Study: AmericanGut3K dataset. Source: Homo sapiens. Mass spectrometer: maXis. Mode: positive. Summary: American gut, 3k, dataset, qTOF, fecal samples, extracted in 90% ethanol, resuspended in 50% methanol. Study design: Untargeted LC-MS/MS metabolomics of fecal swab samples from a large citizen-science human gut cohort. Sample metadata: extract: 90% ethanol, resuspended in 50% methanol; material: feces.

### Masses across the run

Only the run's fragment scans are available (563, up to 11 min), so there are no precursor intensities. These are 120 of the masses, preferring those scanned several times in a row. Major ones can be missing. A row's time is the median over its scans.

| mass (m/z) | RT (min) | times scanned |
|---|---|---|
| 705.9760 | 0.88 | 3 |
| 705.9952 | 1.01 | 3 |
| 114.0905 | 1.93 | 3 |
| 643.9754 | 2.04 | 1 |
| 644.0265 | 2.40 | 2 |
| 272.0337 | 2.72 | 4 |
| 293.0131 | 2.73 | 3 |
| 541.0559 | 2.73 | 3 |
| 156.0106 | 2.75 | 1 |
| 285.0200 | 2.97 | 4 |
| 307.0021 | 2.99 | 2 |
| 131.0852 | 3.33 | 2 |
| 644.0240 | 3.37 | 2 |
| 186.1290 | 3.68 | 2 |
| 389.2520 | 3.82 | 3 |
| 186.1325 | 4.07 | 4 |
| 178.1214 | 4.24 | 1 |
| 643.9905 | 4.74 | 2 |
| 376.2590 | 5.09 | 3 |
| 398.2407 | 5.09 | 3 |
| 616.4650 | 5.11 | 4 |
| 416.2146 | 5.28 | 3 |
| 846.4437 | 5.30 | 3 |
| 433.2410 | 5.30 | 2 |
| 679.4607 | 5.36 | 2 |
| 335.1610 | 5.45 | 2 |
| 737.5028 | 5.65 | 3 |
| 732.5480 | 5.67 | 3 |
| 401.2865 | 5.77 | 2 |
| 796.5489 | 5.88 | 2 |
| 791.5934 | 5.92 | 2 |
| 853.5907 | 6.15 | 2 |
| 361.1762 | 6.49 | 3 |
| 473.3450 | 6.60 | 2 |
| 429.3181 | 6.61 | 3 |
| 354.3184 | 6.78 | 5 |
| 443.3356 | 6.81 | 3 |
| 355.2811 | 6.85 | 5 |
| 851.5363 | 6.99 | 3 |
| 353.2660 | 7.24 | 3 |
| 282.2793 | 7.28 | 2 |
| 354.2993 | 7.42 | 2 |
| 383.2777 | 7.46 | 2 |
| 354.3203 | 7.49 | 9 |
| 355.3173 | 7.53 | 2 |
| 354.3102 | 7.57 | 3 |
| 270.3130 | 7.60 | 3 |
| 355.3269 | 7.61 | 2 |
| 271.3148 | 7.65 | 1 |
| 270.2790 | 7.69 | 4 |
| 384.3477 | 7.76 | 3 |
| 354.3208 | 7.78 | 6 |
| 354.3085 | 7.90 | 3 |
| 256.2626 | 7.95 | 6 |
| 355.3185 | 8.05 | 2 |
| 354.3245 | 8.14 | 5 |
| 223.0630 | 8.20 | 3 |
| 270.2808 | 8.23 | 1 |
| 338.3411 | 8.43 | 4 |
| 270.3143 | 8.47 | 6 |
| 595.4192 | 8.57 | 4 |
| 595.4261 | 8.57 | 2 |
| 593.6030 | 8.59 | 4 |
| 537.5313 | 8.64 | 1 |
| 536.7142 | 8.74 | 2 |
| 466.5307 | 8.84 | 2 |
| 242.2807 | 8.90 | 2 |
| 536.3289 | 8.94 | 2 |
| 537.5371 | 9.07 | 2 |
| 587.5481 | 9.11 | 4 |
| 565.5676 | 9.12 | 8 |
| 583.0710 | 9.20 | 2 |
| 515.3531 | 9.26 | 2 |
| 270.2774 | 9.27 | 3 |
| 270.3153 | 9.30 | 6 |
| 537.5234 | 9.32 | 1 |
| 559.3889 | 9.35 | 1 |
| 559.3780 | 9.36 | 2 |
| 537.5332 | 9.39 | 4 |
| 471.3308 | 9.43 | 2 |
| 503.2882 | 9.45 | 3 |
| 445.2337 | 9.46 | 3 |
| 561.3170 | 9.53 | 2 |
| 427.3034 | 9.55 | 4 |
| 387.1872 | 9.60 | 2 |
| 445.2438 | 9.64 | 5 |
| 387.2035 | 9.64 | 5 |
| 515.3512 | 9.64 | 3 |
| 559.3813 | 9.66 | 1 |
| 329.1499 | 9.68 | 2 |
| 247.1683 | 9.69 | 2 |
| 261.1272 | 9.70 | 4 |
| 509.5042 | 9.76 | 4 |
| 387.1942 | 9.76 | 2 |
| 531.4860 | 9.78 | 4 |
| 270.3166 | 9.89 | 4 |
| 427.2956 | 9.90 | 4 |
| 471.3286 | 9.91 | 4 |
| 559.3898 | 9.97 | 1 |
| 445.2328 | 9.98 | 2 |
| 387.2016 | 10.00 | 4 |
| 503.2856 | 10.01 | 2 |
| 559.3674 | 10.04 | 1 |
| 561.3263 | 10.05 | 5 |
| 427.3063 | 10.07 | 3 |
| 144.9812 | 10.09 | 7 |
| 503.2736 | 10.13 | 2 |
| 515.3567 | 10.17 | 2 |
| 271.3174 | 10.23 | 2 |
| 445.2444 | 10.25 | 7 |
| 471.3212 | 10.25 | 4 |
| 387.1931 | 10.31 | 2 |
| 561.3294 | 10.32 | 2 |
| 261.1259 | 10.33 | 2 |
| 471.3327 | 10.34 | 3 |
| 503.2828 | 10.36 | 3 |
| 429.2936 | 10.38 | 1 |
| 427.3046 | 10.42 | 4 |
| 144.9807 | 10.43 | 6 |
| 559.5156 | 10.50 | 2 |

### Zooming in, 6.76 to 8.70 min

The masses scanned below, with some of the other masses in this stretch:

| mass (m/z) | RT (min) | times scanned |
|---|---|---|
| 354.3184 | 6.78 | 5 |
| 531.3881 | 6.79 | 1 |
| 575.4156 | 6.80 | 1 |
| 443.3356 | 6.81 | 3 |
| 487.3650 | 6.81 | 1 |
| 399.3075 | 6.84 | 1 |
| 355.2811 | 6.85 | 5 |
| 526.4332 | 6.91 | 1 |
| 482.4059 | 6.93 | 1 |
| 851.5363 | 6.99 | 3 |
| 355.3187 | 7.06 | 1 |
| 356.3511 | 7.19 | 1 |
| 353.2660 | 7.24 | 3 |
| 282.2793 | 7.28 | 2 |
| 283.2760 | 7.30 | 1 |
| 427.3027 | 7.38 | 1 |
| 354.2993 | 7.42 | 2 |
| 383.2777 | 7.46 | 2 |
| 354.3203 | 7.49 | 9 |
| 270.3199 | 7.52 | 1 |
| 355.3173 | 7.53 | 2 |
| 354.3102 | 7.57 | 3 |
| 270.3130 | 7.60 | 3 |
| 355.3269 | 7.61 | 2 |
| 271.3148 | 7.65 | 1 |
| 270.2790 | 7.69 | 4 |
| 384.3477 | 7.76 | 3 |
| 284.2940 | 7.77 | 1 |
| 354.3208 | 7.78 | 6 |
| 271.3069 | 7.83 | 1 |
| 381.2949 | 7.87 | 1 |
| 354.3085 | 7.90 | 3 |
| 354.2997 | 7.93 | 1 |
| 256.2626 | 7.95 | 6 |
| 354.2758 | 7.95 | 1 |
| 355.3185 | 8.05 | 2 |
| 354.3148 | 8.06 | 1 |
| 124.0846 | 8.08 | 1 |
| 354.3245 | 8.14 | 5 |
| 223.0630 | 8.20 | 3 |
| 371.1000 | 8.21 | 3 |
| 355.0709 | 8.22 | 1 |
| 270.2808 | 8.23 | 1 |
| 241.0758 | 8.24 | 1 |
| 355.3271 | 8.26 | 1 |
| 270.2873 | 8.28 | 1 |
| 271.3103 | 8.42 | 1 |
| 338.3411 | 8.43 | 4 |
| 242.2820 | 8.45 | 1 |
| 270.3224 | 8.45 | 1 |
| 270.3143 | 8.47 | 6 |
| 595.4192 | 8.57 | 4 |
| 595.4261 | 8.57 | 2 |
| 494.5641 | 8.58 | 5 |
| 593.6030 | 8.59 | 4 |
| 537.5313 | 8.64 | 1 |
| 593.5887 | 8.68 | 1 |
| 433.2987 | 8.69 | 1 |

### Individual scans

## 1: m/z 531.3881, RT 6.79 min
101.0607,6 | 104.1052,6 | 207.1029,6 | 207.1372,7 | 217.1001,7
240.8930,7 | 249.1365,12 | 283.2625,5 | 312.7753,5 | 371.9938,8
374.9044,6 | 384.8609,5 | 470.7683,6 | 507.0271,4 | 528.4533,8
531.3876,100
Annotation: Best ion formula, uncertain: C27H56NaO8+. Another ion of the same compound would help confirm this.

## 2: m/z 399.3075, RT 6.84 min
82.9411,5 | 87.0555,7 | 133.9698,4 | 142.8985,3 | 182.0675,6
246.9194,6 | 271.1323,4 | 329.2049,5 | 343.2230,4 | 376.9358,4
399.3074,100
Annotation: Best ion formula, uncertain: C21H44NaO5+. Another ion of the same compound would help confirm this.

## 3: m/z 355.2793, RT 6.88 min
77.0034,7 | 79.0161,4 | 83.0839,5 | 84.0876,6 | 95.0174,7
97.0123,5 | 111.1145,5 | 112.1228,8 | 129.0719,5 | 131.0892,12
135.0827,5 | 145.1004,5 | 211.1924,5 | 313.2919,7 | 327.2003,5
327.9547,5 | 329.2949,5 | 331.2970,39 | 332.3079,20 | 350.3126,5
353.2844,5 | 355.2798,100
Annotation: Low-mass fragments fit 145.1004 C11H13+.

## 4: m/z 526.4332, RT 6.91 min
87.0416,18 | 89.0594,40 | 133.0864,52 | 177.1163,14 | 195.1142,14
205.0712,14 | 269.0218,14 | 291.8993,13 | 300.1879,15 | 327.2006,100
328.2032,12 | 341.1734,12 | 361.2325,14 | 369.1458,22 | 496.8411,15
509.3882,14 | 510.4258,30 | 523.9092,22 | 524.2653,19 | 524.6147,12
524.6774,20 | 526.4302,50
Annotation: Best ion formula, uncertain: C27H60NO8+. This scan alone may not settle the call.

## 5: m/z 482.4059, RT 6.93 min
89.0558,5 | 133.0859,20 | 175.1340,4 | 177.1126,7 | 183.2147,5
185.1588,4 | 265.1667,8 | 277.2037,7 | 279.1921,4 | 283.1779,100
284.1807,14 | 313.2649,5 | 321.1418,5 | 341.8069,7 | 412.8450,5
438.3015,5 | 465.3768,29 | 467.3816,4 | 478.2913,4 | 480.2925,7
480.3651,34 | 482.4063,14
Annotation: Best ion formula, uncertain: C25H56NO7+. Another ion of the same compound would help confirm this.

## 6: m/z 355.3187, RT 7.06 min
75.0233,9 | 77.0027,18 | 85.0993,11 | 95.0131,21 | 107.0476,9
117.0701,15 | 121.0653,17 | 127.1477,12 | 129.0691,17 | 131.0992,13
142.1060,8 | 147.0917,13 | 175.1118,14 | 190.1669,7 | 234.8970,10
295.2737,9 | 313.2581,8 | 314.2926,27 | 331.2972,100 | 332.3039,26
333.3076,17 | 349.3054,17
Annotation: Best ion formula, uncertain: C22H43O3+. This scan alone may not settle the call.

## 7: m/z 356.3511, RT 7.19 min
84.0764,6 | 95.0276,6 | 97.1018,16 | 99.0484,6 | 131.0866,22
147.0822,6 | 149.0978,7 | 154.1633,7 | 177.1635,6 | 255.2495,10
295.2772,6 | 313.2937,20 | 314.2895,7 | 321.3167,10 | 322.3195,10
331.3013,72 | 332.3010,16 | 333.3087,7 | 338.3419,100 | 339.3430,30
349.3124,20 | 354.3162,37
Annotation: The ion is C22H46NO2+. Some main peaks are unassigned, so the spectrum may be mixed.

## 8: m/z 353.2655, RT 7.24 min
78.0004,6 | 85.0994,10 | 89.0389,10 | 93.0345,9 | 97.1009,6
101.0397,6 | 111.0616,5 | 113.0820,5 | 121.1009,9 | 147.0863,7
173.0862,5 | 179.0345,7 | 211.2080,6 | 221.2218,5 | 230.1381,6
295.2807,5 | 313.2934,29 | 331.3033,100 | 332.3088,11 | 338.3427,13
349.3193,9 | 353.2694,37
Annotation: The ion is C19H38NaO4+. Another ion of the same compound would help confirm this. Some main peaks are unassigned, so the spectrum may be mixed.

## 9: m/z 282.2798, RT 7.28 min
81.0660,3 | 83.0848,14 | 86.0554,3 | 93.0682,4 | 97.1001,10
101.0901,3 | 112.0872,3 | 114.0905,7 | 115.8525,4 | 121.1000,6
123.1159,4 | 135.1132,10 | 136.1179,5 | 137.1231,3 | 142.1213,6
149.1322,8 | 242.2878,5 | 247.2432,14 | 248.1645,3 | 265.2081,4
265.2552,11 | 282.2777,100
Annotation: The ion is C18H36NO+.

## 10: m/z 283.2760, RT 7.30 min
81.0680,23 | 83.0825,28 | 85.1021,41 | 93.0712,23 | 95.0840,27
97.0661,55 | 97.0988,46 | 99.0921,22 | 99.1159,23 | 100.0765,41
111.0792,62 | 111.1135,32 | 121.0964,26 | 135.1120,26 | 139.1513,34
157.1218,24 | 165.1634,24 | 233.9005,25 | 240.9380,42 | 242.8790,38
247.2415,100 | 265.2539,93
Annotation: Low-mass fragments fit 165.1634 C12H21+, 100.0765 C5H10NO+, 99.0921 C5H11N2+.

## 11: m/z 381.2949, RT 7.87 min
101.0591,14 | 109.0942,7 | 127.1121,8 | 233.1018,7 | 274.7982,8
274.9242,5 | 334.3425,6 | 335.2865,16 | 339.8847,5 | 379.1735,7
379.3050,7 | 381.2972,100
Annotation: Best ion formula, uncertain: C21H42NaO4+. This scan alone may not settle the call.

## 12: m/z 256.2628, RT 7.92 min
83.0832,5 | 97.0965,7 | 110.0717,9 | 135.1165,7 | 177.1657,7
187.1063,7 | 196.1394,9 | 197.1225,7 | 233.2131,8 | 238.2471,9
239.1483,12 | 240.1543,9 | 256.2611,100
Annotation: Best ion formula, uncertain: C16H34NO+. This scan alone may not settle the call.

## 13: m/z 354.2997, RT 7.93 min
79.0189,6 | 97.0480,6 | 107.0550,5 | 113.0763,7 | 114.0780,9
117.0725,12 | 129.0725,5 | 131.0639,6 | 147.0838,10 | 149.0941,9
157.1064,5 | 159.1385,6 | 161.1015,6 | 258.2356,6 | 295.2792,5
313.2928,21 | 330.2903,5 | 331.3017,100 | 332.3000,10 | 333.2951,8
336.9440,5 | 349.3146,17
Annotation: Best ion formula, uncertain: C21H40NO3+. This scan alone may not settle the call. Some main peaks are unassigned, so the spectrum may be mixed.

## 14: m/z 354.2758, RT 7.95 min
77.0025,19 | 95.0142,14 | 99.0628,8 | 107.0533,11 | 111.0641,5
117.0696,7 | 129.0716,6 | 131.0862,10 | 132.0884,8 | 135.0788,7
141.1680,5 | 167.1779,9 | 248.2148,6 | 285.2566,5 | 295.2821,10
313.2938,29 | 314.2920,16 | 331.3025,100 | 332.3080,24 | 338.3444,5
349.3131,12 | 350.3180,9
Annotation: Low-mass fragments fit 131.0862 C10H11+, 117.0696 C9H9+.

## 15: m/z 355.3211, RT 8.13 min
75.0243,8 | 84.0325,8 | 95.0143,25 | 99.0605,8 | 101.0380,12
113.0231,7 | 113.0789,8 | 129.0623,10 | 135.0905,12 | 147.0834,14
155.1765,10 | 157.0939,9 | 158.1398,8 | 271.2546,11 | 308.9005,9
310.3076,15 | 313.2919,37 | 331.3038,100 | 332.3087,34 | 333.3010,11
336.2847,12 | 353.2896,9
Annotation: The ion is C22H43O3+. This scan alone may not settle the call. Some main peaks are unassigned, so the spectrum may be mixed.

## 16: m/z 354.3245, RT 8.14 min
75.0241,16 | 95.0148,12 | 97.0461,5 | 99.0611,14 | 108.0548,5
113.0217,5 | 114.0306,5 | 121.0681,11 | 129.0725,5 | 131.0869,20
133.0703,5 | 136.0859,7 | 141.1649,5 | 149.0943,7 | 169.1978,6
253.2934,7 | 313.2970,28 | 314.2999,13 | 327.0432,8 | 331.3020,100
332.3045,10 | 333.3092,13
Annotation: Low-mass fragments fit 136.0859 C7H10N3+, 108.0548 C5H6N3+.

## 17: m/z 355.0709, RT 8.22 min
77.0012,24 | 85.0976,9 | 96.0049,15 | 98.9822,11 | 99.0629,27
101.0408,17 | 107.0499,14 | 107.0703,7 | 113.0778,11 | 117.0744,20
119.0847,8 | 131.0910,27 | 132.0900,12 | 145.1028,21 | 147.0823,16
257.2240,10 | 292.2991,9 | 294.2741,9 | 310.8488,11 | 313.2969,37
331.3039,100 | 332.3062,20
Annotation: Low-mass fragments fit 119.0847 C9H11+, 107.0703 C4H11O3+, 107.0499 C7H7O+.

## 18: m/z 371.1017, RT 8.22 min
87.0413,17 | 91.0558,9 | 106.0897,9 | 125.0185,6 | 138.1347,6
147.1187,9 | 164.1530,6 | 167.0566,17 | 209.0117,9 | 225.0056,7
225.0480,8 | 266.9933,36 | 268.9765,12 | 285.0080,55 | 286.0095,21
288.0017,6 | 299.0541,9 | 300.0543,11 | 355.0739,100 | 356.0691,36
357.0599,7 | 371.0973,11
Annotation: Likely siloxane background ion.

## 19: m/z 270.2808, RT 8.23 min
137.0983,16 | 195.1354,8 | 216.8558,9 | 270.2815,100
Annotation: Best ion formula, uncertain: C17H36NO+. This scan alone may not settle the call.

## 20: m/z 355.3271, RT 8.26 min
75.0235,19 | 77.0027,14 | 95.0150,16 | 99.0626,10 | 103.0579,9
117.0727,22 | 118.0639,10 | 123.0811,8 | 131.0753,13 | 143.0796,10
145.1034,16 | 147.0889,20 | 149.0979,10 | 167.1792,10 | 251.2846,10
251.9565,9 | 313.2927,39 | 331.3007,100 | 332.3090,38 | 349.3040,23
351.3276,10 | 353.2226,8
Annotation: Low-mass fragments fit 123.0811 C8H11O+.

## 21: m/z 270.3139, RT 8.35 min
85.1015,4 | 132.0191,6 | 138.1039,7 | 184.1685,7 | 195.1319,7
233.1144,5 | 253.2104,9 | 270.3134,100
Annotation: Best ion formula, uncertain: C18H40N+. This scan alone may not settle the call.

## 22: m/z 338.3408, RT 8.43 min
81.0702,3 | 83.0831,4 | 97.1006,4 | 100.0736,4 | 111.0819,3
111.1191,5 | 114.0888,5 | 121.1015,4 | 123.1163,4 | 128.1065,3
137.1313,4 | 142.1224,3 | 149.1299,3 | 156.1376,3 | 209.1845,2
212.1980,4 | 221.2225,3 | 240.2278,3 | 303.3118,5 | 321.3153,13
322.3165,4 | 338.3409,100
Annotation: A weak lead: FA 22:1 amide, C22H43NO, [M+H]+.

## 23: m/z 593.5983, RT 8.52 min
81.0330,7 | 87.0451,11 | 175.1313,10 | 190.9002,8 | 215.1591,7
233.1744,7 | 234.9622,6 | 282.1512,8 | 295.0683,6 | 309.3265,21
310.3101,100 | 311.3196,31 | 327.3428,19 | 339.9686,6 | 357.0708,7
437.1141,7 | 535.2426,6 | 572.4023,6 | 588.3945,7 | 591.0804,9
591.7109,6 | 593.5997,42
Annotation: C38H77N2O2+; most likely C38H76N2O2 as [M+H]+. No structure assigned. Likely class: Fatty Acyls.
Chance of each structure for C38H76N2O2 [M+H]+: CCCCCCCCCCCCCCCCCC(=O)NCCNC(=O)CCCCCCCCCCCCCCCCC, p=48%; CC(C)CCCCCCCCCCCCCCC(=O)NCCNC(=O)CCCCCCCCCCCCCCC(C)C, p=10%; something else, p=42%
Peaks: 81.0330 C5H5O+; 309.3265 C20H41N2+; 310.3101 C20H40NO+; 593.5997 precursor

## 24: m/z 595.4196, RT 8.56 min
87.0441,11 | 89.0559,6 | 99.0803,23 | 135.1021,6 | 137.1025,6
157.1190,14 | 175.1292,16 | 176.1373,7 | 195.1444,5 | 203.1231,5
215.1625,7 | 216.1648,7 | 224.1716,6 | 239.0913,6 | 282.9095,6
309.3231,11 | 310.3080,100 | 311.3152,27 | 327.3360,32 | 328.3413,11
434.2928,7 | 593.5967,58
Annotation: Low-mass fragments fit 135.1021 C6H15O3+, 87.0441 C4H7O2+.

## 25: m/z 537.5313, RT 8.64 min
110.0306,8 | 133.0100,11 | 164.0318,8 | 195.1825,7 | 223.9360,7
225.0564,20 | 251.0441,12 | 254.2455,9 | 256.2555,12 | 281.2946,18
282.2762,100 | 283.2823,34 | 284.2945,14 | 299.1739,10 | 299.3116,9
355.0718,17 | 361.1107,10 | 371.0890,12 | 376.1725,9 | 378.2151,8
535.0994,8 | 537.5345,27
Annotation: Best ion formula, uncertain: C34H69N2O2+. This scan alone may not settle the call. Some main peaks are unassigned, so the spectrum may be mixed.

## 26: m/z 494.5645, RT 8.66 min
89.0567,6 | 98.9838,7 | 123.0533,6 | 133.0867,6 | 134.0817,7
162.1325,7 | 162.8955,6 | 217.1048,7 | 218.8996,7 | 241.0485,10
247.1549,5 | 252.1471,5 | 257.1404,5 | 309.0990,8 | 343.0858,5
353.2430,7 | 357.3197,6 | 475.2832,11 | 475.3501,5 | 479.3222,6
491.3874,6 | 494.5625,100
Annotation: Best ion formula, uncertain: C34H72N+. This scan alone may not settle the call.

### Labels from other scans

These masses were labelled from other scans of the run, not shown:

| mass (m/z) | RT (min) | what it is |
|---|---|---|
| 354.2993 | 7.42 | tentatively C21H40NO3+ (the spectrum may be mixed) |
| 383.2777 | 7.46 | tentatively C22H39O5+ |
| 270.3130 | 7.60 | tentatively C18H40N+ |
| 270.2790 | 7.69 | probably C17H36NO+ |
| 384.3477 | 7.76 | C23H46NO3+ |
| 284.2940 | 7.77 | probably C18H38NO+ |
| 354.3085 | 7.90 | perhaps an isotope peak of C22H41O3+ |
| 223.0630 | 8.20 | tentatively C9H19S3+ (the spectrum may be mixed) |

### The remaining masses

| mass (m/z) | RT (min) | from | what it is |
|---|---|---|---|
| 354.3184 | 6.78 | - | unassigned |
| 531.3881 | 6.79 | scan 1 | tentatively C27H56NaO8+, in a PEG-type series, so probably a contaminant |
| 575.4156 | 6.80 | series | probably an ethoxylated polymer, in a series with steps of C2H4O |
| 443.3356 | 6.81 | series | probably an ethoxylated polymer, in a series with steps of C2H4O |
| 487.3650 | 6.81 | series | probably an ethoxylated polymer, in a series with steps of C2H4O |
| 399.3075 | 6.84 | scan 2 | tentatively C21H44NaO5+, in a PEG-type series, so probably a contaminant |
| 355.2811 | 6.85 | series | probably an ethoxylated polymer, in a series with steps of C2H4O |
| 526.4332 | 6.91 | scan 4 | tentatively C27H60NO8+ |
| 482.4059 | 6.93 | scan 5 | tentatively C25H56NO7+ |
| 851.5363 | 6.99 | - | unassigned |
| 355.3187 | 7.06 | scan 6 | tentatively C22H43O3+ |
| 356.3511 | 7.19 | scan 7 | probably C22H46NO2+ (the spectrum may be mixed) |
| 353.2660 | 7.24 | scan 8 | probably C19H38NaO4+ (the spectrum may be mixed) |
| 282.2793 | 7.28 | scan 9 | probably C18H36NO+ |
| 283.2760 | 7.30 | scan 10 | unassigned |
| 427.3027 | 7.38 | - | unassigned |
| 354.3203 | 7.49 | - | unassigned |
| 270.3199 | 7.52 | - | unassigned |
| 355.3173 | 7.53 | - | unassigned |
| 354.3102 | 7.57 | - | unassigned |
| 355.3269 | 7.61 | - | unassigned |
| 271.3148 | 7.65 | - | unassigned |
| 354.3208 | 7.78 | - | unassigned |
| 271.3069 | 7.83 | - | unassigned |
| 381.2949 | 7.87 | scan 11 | tentatively C21H42NaO4+ |
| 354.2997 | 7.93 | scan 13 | tentatively C21H40NO3+ (the spectrum may be mixed) |
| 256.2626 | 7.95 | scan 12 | tentatively C16H34NO+ |
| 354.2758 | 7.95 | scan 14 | unassigned |
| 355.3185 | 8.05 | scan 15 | probably C22H43O3+ (the spectrum may be mixed) |
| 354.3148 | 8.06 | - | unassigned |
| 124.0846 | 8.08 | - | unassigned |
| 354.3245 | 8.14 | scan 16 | unassigned |
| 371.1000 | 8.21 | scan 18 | probably a siloxane background ion |
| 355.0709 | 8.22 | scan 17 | unassigned |
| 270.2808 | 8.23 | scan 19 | tentatively C17H36NO+ |
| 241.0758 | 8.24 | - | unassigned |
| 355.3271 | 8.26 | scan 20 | unassigned |
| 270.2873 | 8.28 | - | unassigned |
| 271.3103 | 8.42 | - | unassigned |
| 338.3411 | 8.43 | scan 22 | tentatively FA 22:1 amide, C22H43NO [M+H]+, usually a lab contaminant |
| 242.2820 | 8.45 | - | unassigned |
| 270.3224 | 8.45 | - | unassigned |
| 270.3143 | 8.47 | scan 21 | tentatively C18H40N+ |
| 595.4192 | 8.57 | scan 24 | unassigned |
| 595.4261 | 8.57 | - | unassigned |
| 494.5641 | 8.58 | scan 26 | tentatively C34H72N+ |
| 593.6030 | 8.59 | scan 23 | probably C38H76N2O2 [M+H]+ |
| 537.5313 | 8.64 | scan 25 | tentatively C34H69N2O2+ (the spectrum may be mixed) |
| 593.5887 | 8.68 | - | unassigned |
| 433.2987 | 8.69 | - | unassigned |